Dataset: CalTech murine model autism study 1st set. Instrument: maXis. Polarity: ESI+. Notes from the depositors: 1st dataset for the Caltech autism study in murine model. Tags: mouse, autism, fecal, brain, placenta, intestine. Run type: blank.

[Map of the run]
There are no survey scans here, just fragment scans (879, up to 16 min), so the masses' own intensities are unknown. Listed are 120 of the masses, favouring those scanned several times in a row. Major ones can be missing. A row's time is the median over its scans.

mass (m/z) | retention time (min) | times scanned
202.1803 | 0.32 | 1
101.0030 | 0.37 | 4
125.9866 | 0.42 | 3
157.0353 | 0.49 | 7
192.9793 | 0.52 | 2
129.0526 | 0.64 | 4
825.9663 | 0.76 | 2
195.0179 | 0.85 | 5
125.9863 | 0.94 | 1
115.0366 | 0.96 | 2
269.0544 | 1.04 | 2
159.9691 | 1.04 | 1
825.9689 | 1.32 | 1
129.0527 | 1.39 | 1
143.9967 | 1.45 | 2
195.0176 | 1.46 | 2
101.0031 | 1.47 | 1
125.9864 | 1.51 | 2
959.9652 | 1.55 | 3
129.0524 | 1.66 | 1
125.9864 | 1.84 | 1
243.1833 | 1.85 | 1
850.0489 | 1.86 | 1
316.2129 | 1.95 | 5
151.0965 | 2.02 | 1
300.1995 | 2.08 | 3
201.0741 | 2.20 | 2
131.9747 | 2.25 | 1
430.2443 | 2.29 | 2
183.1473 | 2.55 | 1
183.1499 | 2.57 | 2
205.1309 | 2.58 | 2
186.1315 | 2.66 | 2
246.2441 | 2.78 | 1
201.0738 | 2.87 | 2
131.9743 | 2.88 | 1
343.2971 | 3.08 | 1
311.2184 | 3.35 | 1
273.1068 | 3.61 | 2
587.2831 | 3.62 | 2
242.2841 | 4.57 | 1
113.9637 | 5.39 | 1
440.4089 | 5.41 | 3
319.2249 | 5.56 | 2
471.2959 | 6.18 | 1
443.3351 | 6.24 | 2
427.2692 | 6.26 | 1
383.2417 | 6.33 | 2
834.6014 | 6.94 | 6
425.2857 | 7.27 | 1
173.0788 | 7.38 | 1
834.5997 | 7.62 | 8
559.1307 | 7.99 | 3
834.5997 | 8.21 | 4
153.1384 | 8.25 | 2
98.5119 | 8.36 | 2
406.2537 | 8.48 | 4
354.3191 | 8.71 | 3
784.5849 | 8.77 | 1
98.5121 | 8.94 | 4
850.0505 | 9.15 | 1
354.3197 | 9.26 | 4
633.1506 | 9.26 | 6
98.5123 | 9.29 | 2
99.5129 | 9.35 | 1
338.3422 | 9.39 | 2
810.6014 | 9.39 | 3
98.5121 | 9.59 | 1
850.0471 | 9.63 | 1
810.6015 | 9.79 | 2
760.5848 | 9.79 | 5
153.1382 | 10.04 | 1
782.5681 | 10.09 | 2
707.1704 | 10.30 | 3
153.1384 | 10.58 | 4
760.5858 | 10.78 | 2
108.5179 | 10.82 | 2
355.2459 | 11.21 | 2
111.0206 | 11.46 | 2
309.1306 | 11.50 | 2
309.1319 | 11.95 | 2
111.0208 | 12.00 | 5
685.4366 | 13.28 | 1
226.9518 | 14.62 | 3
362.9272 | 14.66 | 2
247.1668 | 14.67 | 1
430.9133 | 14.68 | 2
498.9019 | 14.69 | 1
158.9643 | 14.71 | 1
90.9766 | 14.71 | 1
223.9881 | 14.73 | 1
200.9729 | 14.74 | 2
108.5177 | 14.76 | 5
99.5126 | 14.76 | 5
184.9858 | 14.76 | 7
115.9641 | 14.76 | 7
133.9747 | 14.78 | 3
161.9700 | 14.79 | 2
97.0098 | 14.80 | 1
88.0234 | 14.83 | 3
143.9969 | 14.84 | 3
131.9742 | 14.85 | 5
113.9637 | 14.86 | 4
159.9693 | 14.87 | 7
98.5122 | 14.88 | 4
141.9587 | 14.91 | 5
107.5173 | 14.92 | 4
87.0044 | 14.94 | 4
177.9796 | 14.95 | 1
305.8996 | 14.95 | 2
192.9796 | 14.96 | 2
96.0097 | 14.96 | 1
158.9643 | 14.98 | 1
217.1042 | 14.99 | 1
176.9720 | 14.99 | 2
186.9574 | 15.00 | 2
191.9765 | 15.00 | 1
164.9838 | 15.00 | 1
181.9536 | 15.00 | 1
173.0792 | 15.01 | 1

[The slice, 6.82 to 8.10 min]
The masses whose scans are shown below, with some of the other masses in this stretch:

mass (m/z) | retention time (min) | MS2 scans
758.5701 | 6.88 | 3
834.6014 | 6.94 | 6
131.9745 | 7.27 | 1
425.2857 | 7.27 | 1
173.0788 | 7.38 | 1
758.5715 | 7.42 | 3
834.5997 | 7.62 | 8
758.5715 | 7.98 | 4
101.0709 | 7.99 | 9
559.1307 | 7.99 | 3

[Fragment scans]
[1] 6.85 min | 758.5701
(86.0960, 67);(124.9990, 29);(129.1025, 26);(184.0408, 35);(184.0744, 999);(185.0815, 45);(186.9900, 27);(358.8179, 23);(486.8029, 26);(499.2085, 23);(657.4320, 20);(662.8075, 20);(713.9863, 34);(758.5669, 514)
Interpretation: phosphatidylcholine; PC 34:2; C42H80NO8P; [M+H]+. Only the total of carbons and double bonds is known.
Peaks: 758.5669: C42H81NO8P+ precursor; 185.0815: C9H13O4+; 86.0960: C5H12N+

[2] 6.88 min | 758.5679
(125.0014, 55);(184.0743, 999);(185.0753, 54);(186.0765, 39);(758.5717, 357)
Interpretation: PC 34:2, C42H80NO8P, [M+H]+; phosphatidylcholine by its class-specific fragments. Sum composition; the individual chains are not resolved.

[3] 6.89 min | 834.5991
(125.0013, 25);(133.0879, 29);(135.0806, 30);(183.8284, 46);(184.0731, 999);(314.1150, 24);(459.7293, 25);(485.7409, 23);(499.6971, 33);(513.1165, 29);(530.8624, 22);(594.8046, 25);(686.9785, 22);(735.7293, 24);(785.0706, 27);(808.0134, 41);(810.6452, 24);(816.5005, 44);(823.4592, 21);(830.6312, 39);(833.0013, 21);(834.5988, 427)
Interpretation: Level 3: PC 40:6 | C48H84NO8P | [M+H]+.
Peaks: 834.5988: C48H85NO8P+ precursor; 184.0731: C5H15NO4P+

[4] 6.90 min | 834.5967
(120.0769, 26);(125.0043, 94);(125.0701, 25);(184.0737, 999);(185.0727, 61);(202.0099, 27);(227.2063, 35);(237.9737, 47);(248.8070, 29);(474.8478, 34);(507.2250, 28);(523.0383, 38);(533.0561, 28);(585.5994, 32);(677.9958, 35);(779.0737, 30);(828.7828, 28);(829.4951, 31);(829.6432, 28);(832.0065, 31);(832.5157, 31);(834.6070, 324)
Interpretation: Lipid: PC 40:6 (C48H84NO8P, [M+H]+). Sum composition; the individual chains are not resolved.
Peaks: 834.6070: C48H85NO8P+ precursor; 237.9737: C5H5NO8P+

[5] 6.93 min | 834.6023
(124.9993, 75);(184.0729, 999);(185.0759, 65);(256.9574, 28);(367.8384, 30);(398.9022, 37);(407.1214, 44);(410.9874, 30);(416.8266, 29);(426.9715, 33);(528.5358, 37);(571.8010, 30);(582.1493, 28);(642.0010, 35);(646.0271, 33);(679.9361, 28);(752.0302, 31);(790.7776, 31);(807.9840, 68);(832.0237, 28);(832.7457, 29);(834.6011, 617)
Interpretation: Level 3: PC 40:6 | C48H84NO8P | [M+H]+.
Peaks: 834.6011: C48H85NO8P+ precursor; 407.1214: C20H24O7P+; 184.0729: C5H15NO4P+; 124.9993: C2H6O4P+

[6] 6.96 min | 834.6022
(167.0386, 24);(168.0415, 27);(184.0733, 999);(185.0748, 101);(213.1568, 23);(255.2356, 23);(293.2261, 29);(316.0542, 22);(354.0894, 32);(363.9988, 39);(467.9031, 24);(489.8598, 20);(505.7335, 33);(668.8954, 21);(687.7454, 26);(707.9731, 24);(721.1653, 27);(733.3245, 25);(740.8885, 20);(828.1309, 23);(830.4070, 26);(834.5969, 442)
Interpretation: [M+H]+ of PC 40:6, C48H84NO8P (rule-based lipid annotation). Only the total of carbons and double bonds is known.
Peaks: 834.5969: C48H85NO8P+ precursor; 184.0733: C5H15NO4P+

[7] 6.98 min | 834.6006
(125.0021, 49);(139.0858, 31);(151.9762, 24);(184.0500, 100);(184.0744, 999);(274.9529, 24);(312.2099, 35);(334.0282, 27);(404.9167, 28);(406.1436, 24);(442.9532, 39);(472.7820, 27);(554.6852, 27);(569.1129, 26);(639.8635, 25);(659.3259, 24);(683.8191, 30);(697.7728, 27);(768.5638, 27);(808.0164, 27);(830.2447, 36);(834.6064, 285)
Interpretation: PC 40:6, C48H84NO8P, [M+H]+; phosphatidylcholine by its class-specific fragments.

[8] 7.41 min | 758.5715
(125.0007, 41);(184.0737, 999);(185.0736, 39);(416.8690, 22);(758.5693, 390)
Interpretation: Level 3: PC 34:2 | C42H80NO8P | [M+H]+.

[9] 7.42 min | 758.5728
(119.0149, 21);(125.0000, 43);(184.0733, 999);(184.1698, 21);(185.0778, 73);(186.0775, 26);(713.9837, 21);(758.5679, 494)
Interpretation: Lipid: PC 34:2 (C42H80NO8P, [M+H]+).
Peaks: 758.5679: C42H81NO8P+ precursor; 184.0733: C5H15NO4P+; 125.0000: C2H6O4P+

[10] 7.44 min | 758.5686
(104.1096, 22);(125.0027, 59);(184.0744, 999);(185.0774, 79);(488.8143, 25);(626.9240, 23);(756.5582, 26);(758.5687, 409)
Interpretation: Level 3: PC 34:2 | C42H80NO8P | [M+H]+.

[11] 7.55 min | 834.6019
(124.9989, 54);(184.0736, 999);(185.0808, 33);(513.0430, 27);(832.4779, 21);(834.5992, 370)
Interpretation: Fragments are those of a phosphatidylcholine. Mass fits PC 40:6, C48H84NO8P, as [M+H]+.
Peaks: 834.5992: C48H85NO8P+ precursor; 124.9989: C2H6O4P+

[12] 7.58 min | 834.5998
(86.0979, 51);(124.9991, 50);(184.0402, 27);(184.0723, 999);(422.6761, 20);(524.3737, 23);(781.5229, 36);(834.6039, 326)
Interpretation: PC 40:6, C48H84NO8P, [M+H]+; phosphatidylcholine by its class-specific fragments.
Peaks: 834.6039: C48H85NO8P+ precursor; 184.0723: C5H15NO4P+; 124.9991: C2H6O4P+

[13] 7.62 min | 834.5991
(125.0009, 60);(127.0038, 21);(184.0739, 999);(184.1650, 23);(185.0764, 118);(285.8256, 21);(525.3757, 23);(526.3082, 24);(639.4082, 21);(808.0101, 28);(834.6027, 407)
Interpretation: Fragments are those of a phosphatidylcholine. Mass fits PC 40:6, C48H84NO8P, as [M+H]+.

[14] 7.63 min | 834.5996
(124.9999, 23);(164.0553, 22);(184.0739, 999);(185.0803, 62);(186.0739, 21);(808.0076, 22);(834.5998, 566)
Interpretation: PC 40:6, C48H84NO8P, [M+H]+; phosphatidylcholine by its class-specific fragments.
Peaks: 834.5998: C48H85NO8P+ precursor; 185.0803: C9H13O4+

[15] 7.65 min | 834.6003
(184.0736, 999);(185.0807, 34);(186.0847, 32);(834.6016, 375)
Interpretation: Level 3: PC 40:6 | C48H84NO8P | [M+H]+. Sum composition; the individual chains are not resolved.

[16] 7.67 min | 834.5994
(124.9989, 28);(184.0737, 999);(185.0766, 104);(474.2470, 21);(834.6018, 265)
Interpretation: Fragments are those of a phosphatidylcholine. Mass fits PC 40:6, C48H84NO8P, as [M+H]+.

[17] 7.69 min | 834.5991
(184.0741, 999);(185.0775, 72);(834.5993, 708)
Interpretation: phosphatidylcholine; PC 40:6; C48H84NO8P; [M+H]+.

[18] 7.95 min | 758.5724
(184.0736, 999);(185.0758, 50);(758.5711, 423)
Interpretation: Fragments are those of a phosphatidylcholine. Mass fits PC 34:2, C42H80NO8P, as [M+H]+.

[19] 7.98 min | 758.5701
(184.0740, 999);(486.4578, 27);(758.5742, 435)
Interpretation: Fragments are those of a phosphatidylcholine. Mass fits PC 34:2, C42H80NO8P, as [M+H]+.

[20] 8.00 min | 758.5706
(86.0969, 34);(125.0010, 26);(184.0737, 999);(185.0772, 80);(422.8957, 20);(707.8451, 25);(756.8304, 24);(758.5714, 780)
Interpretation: phosphatidylcholine; PC 34:2; C42H80NO8P; [M+H]+.

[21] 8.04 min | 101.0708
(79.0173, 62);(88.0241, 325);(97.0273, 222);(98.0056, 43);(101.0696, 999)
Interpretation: C4H9N2O+; most likely C4H8N2O as [M+H]+. No structure assigned.

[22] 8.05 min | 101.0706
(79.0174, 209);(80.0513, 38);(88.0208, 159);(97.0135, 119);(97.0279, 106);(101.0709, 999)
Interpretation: C4H9N2O+; most likely C4H8N2O as [M+H]+. No structure assigned.

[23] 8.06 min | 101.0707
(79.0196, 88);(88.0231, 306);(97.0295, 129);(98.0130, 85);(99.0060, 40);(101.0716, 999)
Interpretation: C4H9N2O+; most likely C4H8N2O as [M+H]+. No structure assigned.

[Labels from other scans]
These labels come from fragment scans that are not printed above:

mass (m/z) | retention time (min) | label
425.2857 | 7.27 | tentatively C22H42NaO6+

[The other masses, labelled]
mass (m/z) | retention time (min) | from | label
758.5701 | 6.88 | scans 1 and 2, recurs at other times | PC 34:2, C42H80NO8P [M+H]+ (perhaps background, or a peak's tail)
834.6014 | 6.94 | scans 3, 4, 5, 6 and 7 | PC 40:6, C48H84NO8P [M+H]+
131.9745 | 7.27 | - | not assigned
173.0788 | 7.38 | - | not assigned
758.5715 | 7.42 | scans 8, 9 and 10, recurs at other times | PC 34:2, C42H80NO8P [M+H]+ (perhaps background, or a peak's tail)
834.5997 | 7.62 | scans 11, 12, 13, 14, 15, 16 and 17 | PC 40:6, C48H84NO8P [M+H]+
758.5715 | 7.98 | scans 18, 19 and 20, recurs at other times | PC 34:2, C42H80NO8P [M+H]+ (perhaps background, or a peak's tail)
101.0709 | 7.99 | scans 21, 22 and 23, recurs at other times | probably C4H8N2O [M+H]+ (perhaps background, or a peak's tail)
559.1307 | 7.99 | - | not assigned